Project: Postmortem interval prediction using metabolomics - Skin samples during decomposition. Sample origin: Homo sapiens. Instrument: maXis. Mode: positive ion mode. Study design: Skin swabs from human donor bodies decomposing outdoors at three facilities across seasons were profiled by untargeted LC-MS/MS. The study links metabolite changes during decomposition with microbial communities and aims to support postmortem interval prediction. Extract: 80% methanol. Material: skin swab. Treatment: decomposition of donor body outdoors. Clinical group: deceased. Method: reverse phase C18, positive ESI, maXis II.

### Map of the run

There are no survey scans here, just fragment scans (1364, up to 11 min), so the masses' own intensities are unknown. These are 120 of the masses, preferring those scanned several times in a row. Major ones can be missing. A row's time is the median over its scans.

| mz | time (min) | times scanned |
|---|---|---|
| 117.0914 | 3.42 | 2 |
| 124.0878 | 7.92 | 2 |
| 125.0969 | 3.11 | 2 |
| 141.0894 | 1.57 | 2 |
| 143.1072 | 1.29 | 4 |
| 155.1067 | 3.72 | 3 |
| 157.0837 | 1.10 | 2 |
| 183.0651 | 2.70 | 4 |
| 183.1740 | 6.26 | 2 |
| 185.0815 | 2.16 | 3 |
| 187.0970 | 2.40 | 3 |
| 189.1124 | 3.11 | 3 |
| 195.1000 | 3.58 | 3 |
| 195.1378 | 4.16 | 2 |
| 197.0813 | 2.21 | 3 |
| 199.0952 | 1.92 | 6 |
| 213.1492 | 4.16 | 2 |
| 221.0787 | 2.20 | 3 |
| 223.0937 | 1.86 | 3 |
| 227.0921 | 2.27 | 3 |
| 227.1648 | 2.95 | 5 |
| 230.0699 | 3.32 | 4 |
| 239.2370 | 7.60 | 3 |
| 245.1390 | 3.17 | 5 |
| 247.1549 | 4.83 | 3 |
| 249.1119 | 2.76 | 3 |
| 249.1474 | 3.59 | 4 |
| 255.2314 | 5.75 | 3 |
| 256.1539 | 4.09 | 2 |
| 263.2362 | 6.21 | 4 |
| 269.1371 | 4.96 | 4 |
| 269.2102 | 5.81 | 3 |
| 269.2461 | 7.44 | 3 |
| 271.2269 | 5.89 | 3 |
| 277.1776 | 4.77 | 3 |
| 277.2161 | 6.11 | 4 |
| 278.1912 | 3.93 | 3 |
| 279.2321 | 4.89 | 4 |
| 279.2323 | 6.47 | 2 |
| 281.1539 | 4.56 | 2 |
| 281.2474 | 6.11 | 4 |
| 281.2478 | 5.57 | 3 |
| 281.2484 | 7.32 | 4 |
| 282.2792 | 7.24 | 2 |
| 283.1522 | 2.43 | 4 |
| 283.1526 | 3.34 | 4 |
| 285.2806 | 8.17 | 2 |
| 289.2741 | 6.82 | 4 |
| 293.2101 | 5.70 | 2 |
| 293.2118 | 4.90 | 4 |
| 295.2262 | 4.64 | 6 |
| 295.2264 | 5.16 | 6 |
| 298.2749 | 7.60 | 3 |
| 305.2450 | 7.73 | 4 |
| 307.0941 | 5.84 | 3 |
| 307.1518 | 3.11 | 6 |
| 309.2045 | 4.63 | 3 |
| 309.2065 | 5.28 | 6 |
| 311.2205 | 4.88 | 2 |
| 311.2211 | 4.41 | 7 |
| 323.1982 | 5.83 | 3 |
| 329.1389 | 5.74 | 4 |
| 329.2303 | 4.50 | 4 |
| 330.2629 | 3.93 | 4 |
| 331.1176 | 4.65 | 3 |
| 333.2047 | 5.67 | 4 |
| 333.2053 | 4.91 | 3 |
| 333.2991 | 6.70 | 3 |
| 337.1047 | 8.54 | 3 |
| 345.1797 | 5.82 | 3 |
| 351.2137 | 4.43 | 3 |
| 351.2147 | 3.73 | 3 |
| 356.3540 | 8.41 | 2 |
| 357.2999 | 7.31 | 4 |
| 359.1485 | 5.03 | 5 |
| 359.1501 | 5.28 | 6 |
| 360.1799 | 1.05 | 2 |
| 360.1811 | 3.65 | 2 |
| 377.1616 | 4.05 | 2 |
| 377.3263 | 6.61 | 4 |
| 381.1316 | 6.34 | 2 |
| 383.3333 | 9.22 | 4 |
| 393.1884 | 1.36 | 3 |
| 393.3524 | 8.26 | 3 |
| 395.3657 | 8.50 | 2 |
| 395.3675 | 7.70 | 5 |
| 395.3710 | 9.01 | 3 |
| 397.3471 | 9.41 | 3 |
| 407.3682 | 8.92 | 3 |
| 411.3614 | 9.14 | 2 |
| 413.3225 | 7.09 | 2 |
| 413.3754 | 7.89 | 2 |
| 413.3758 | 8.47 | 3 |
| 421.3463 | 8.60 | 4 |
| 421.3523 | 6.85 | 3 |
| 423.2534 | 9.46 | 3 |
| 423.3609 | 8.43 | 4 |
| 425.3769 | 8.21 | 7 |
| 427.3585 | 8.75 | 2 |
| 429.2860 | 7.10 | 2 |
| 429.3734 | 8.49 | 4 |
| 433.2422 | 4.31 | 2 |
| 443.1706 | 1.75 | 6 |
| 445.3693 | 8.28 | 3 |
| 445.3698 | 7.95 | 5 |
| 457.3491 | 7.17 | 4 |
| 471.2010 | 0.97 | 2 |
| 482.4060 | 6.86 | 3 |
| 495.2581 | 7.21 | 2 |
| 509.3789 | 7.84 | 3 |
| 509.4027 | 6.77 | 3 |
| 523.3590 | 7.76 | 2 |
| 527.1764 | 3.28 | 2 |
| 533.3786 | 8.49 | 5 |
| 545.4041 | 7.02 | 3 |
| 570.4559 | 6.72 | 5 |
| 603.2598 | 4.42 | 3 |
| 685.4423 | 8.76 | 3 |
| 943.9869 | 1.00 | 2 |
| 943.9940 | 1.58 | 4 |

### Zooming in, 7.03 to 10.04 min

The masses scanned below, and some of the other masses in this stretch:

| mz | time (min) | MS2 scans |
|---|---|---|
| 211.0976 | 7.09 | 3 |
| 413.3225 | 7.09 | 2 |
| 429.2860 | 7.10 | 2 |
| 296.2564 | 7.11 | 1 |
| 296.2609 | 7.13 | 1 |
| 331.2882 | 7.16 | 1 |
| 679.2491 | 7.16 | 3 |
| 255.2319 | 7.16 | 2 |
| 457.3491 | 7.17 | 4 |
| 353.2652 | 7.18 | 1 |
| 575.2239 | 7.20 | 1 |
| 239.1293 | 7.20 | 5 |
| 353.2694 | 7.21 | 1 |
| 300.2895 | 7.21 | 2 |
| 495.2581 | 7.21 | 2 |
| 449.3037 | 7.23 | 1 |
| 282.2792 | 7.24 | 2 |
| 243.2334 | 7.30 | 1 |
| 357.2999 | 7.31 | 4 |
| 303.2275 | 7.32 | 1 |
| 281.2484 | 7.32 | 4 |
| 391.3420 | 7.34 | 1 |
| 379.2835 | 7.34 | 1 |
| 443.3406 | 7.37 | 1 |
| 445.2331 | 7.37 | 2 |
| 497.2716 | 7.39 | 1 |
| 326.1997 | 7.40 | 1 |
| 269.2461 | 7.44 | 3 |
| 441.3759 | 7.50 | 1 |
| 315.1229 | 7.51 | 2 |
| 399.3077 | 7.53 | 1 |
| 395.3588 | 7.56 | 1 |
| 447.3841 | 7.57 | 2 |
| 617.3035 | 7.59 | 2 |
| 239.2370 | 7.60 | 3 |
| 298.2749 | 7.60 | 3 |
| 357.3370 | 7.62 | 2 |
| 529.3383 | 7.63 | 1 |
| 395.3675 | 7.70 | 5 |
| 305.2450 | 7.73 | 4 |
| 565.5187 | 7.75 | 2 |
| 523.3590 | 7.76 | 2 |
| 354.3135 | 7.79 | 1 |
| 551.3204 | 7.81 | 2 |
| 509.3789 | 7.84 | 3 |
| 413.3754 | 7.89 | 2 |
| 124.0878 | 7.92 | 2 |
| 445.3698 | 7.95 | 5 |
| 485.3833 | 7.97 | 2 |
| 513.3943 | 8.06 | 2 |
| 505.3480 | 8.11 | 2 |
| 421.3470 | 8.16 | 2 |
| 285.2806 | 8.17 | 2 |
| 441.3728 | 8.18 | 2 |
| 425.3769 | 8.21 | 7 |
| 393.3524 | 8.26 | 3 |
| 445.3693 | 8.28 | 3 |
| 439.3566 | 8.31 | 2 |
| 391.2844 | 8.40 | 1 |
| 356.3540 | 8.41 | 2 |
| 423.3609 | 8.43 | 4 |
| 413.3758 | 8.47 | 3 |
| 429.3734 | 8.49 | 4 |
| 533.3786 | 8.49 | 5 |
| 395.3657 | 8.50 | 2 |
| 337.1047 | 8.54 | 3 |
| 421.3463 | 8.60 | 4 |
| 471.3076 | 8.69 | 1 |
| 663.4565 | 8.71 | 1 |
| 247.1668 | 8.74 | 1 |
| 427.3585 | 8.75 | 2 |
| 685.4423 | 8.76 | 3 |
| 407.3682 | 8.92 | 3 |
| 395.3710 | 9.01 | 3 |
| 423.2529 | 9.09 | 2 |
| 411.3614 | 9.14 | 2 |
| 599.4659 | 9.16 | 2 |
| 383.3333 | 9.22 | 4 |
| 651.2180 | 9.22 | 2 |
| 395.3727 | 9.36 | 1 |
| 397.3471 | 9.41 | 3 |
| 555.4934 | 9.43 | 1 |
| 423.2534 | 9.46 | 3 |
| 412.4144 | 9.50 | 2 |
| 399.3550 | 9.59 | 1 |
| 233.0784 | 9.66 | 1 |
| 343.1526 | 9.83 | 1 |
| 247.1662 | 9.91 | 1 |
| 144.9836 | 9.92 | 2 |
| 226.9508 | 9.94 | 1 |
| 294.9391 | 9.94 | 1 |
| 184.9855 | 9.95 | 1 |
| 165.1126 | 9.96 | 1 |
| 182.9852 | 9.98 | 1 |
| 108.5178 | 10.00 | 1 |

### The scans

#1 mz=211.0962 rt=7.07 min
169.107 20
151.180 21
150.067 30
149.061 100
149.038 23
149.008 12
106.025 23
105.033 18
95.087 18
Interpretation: Tentatively 2-(2-Hydroxyethoxy)ethyl benzoate, O=C(OCCOCCO)c1ccccc1 (C11H14O4, [M+H]+). (p = 0.53).
Peaks: m/z 149.061 C9H9O2+ loss of C2H6O2 | m/z 105.033 C7H5O+ | m/z 95.087 C7H11+
Possible structures for C11H14O4 [M+H]+ (probability): 2-(2-Hydroxyethoxy)ethyl benzoate, O=C(OCCOCCO)c1ccccc1 0.53 | something else 0.47

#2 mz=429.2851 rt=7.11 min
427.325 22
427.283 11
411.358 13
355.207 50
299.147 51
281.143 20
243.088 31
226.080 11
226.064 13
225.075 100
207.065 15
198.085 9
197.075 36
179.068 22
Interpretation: Likely formula C23H40O7 ([M+H]+, ion C23H41O7+). This scan alone may not settle the call. (p = 0.89).
Peaks: m/z 299.147 C15H23O6+ | m/z 243.088 C11H15O6+ | m/z 225.075 C11H13O5+ | m/z 207.065 C11H11O4+

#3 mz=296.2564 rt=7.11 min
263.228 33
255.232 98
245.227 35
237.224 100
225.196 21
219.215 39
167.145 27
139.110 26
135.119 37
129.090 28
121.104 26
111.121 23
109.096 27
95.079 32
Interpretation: Tentative composition C18H34NO2+. This scan alone may not settle the call. Some main peaks are unassigned, so the spectrum may be mixed.

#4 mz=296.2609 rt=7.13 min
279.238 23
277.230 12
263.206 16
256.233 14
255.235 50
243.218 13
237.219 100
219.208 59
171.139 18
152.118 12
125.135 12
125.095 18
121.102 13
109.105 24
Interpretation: Tentative composition C18H34NO2+. This scan alone may not settle the call. Some main peaks are unassigned, so the spectrum may be mixed.

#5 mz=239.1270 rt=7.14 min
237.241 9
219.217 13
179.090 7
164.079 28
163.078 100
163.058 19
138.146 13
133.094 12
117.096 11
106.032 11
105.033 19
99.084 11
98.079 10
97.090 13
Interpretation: Ion formula C13H19O4+; adduct and structure open. This scan alone may not settle the call. Some main peaks are unassigned, so the spectrum may be mixed.

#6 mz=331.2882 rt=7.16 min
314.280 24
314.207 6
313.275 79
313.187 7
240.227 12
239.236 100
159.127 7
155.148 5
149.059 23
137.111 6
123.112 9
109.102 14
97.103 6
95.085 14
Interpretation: Neutral losses: C3H9NO2 to 240.227. Low-mass fragments fit 109.102 C8H13+, 97.103 C7H13+. No formula scored well. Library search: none.

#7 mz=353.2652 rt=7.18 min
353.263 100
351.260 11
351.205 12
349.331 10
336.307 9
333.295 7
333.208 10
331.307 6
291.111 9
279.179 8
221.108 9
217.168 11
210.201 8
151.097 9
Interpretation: Ion formula C19H38NaO4+; adduct and structure open. Another ion of the same compound would help confirm this.

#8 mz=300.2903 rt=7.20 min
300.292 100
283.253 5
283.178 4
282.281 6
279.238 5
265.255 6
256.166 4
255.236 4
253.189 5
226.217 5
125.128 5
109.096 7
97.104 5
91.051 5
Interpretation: Tentative composition C18H38NO2+.

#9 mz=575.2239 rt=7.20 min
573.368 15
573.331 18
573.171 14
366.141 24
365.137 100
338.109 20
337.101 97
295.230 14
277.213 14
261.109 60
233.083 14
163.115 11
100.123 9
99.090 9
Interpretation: Likely formula C31H36O9 ([M+Na]+, ion C31H36NaO9+). This scan alone may not settle the call. (p = 0.73).
Peaks: m/z 337.101 C18H18NaO5+ | m/z 261.109 C13H18NaO4+ | m/z 233.083 C13H13O4+

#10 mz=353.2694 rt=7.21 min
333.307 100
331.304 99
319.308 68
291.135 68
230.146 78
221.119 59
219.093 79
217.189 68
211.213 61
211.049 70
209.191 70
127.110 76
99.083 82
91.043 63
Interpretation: Ion formula C19H38NaO4+; adduct and structure open. Another ion of the same compound would help confirm this. Some main peaks are unassigned, so the spectrum may be mixed.

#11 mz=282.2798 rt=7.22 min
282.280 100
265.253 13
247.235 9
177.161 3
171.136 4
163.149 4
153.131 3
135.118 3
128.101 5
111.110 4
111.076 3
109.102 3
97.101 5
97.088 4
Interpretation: Tentative composition C18H36NO+.

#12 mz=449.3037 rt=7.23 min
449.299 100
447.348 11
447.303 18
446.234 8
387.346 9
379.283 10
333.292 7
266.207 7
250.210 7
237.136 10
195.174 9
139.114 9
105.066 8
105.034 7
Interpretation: Tentative composition C28H42NaO3+. Another ion of the same compound would help confirm this.

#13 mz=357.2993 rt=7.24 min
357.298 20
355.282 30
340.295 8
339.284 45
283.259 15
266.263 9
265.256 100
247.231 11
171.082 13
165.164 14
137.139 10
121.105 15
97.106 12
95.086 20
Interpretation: Likely formula C21H40O4 ([M+H]+, ion C21H41O4+). Some main peaks are unassigned, so the spectrum may be mixed.

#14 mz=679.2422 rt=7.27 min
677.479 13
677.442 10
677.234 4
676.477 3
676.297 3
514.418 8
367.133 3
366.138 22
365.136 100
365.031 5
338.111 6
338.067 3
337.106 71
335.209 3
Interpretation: Formula candidates: C29H43O18+ 0.38. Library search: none.

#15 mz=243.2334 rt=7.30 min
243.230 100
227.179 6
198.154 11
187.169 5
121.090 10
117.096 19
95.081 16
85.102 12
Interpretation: Tentative composition C15H31O2+. This scan alone may not settle the call.

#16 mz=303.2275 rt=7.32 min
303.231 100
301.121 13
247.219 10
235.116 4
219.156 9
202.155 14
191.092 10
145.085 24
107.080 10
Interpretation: Ion formula C18H32NaO2+; adduct and structure open. Another ion of the same compound would help confirm this.

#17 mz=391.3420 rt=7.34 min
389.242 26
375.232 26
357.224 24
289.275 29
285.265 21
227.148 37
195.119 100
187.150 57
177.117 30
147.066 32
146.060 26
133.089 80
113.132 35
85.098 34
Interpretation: Tentative composition C22H47O5+. This scan alone may not settle the call.

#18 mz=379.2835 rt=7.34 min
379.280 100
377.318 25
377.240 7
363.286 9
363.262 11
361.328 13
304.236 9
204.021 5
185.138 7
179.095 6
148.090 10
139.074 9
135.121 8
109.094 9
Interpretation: Elutes with scan 13, and the two masses fit one molecule, C21H40O4, as [M+H]+ there and [M+Na]+ here. That would make the ion C21H40NaO4+.

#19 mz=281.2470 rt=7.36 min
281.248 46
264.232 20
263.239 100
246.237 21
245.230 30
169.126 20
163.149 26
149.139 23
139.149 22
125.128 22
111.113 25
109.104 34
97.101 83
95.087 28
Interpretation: A weak lead: FA 18:2, C18H32O2, [M+H]+. Some main peaks are unassigned, so the spectrum may be mixed.

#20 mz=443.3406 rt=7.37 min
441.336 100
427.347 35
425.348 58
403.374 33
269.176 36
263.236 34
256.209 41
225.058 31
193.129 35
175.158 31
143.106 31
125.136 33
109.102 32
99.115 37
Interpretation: Low-mass fragments fit 109.102 C8H13+. No formula scored well. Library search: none.

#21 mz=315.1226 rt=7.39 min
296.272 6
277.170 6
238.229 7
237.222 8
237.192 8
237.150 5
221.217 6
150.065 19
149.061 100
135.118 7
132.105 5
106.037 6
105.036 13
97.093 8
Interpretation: Tentatively Diethylene glycol dibenzoate, O=C(OCCOCCOC(=O)c1ccccc1)c1ccccc1 or a related isomer (C18H18O5, [M+H]+). (p = 0.57).
Peaks: m/z 149.061 C9H9O2+ | m/z 135.118 C10H15+
Possible structures for C18H18O5 [M+H]+ (probability): Diethylene glycol dibenzoate, O=C(OCCOCCOC(=O)c1ccccc1)c1ccccc1 0.43 | something else 0.57

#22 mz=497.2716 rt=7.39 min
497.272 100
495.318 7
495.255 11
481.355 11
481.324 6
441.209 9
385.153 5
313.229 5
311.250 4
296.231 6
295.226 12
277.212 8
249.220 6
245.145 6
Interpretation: Neutral losses: C4H8 to 441.209. No formula scored well. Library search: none.

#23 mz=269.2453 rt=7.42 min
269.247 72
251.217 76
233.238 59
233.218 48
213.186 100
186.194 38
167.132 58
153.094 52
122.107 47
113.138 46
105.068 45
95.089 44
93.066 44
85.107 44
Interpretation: Tentative composition C17H33O2+. This scan alone may not settle the call. Some main peaks are unassigned, so the spectrum may be mixed.

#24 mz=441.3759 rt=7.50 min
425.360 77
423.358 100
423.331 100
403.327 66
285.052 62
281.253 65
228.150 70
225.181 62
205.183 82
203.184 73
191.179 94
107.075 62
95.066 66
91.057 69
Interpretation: Tentative composition C30H49O2+. This scan alone may not settle the call. Some main peaks are unassigned, so the spectrum may be mixed.

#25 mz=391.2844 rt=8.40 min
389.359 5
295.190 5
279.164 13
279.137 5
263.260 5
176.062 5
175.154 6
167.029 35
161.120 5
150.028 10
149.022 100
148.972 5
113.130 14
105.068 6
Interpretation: Likely formula C24H38O4 ([M+H]+, ion C24H39O4+). (p = 0.94). Class: Benzene and substituted derivatives.
Peaks: m/z 295.190 C17H27O4+ loss of C7H12 | m/z 149.022 C8H5O3+

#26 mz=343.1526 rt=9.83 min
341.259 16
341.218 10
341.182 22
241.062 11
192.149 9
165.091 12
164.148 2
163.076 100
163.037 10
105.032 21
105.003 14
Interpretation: [M+H]+ of C20H22O5, probably Di(propylene glycol) dibenzoate, CC(COCC(C)OC(=O)c1ccccc1)OC(=O)c1ccccc1. (p = 0.72).
Peaks: m/z 165.091 C10H13O2+ | m/z 163.076 C10H11O2+
Possible structures for C20H22O5 [M+H]+ (probability): Di(propylene glycol) dibenzoate, CC(COCC(C)OC(=O)c1ccccc1)OC(=O)c1ccccc1 0.72 | something else 0.28

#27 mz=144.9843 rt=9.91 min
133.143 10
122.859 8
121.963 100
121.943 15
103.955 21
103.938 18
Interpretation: Tentative composition C5H2N2NaS+. This scan alone may not settle the call. Some main peaks are unassigned, so the spectrum may be mixed.

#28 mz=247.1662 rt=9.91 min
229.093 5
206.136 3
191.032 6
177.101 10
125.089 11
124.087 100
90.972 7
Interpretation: Tentative composition C12H19N6+. This scan alone may not settle the call. (p = 0.90).
Peaks: m/z 124.087 C6H10N3+

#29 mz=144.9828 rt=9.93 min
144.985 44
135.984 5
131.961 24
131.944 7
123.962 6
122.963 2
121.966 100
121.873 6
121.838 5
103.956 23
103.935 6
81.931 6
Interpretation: Likely inorganic or metal-containing ion. (p = 0.80)

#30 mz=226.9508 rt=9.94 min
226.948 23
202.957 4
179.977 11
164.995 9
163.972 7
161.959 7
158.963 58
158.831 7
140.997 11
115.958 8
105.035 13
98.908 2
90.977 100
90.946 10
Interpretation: Likely salt cluster ion. This scan alone may not settle the call. (p = 0.95)

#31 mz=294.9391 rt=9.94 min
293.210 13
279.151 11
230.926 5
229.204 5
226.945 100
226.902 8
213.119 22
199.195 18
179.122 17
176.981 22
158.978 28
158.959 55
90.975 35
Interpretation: Likely salt cluster ion. This scan alone may not settle the call. (p = 0.94)

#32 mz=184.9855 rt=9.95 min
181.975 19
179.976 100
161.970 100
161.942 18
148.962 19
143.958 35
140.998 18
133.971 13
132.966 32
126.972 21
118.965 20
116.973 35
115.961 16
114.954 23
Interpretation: Likely inorganic or metal-containing ion. (p = 0.80)

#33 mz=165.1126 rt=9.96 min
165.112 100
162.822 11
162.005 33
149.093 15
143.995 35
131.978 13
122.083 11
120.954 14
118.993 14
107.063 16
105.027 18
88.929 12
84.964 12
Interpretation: Tentative composition C8H13N4+. This scan alone may not settle the call. Some main peaks are unassigned, so the spectrum may be mixed.

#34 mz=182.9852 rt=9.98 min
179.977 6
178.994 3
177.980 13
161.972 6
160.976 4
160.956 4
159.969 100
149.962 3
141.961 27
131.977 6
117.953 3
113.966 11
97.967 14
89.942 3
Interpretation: Likely inorganic or metal-containing ion. (p = 0.80)

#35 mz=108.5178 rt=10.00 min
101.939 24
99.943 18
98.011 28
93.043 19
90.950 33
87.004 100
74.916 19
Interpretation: Likely inorganic or metal-containing ion. This scan alone may not settle the call. (p = 0.78)

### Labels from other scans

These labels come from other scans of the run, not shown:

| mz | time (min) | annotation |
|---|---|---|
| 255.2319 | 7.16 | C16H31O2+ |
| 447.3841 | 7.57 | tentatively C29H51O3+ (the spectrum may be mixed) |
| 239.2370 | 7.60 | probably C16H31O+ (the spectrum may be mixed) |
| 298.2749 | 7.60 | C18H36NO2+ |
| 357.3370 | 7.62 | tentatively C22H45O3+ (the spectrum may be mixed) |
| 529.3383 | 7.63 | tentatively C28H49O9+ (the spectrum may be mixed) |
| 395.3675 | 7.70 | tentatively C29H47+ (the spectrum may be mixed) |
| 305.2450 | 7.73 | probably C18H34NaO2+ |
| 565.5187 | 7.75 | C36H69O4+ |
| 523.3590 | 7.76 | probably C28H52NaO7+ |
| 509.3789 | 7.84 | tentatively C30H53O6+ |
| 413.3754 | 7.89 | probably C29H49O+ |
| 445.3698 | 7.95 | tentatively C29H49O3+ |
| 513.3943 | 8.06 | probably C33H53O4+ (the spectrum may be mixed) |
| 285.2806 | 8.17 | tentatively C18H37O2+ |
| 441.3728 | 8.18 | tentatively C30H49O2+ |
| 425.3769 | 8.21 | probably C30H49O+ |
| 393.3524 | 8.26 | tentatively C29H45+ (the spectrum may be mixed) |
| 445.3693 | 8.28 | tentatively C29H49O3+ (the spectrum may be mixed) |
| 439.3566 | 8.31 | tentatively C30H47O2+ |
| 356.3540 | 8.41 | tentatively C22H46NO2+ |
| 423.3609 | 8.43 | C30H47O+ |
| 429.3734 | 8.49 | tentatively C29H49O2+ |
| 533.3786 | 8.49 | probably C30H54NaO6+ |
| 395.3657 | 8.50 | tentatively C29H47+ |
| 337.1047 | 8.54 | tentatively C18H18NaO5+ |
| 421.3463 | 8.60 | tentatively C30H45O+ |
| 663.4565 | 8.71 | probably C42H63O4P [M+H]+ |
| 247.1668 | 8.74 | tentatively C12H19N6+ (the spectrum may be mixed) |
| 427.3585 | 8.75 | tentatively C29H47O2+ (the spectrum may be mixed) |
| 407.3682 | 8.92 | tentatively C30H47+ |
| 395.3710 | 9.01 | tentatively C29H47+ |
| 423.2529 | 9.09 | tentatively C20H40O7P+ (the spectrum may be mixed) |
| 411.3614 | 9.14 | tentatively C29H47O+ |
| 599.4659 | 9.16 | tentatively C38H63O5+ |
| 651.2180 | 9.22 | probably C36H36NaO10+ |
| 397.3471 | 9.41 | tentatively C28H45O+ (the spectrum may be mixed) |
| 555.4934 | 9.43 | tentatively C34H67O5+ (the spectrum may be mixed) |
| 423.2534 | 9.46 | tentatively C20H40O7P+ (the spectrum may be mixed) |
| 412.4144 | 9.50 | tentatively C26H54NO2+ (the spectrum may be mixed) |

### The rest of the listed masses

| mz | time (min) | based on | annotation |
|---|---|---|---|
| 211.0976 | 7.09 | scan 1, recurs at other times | tentatively 2-(2-Hydroxyethoxy)ethyl benzoate, C11H14O4 [M+H]+, usually a lab contaminant (perhaps background, or a peak's tail) |
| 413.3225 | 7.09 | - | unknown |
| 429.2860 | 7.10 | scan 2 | probably C23H40O7 [M+H]+ |
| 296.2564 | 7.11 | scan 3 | tentatively C18H34NO2+ (the spectrum may be mixed) |
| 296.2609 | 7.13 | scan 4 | tentatively C18H34NO2+ (the spectrum may be mixed) |
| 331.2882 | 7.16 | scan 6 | unknown |
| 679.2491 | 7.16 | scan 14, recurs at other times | unknown (perhaps background, or a peak's tail) |
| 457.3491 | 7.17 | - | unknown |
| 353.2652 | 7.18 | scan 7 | probably C19H38NaO4+ |
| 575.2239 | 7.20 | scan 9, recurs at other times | probably C31H36O9 [M+Na]+ (perhaps background, or a peak's tail) |
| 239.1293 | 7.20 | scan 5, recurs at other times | probably C13H19O4+ (the spectrum may be mixed) (perhaps background, or a peak's tail) |
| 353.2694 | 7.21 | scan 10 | probably C19H38NaO4+ (the spectrum may be mixed) |
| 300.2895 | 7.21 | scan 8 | tentatively C18H38NO2+ |
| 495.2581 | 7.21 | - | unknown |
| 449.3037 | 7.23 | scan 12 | tentatively C28H42NaO3+ |
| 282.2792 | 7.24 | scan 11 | tentatively C18H36NO+ |
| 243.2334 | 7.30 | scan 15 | tentatively C15H31O2+ |
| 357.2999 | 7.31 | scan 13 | probably C21H40O4 [M+H]+ (the spectrum may be mixed) |
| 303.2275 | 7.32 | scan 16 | probably C18H32NaO2+ |
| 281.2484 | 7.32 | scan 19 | tentatively FA 18:2, C18H32O2 [M+H]+ (the spectrum may be mixed) |
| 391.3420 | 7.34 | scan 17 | tentatively C22H47O5+ |
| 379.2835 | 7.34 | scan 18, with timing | probably [M+Na]+ of the molecule that gives 357.2999 (C21H40O4) |
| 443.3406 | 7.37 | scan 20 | unknown |
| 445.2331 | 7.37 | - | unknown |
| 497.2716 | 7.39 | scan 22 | unknown |
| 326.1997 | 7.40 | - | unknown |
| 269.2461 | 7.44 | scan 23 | tentatively C17H33O2+ (the spectrum may be mixed) |
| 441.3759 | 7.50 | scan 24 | tentatively C30H49O2+ (the spectrum may be mixed) |
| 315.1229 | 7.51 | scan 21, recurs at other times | tentatively Diethylene glycol dibenzoate or an isomer, C18H18O5 [M+H]+, usually a lab contaminant (perhaps background, or a peak's tail) |
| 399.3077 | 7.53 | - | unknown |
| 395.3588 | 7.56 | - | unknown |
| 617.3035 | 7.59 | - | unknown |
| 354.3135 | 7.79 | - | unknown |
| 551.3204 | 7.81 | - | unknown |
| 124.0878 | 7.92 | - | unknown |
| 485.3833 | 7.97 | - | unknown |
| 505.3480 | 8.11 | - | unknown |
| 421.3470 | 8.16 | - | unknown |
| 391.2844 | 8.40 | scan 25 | probably C24H38O4 [M+H]+ |
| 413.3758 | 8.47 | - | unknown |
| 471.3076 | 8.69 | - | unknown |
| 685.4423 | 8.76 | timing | probably [M+Na]+ of the molecule that gives 663.4565 (C42H63O4P) |
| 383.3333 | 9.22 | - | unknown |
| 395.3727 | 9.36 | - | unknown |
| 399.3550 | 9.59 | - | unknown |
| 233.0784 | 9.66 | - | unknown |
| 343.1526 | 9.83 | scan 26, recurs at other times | likely Di(propylene glycol) dibenzoate, C20H22O5 [M+H]+, usually a lab contaminant (perhaps background, or a peak's tail) |
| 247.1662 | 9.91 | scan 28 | tentatively C12H19N6+ |
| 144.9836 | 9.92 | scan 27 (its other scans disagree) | tentatively C5H2N2NaS+ (the spectrum may be mixed) |
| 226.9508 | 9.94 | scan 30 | probably a salt cluster ion |
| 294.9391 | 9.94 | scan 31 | probably a salt cluster ion |
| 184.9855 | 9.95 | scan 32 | probably an inorganic or metal-containing ion |
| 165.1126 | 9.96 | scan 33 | tentatively C8H13N4+ (the spectrum may be mixed) |
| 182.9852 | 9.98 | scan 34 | probably an inorganic or metal-containing ion |
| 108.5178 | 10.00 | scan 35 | probably an inorganic or metal-containing ion |

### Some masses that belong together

- At 7.31 min, 2 masses probably come from one molecule, C21H40O4: 357.2999 [M+H]+ and 379.2835 [M+Na]+.
- At 8.71 min, 2 masses probably come from one molecule, C42H63O4P: 663.4565 [M+H]+ and 685.4423 [M+Na]+.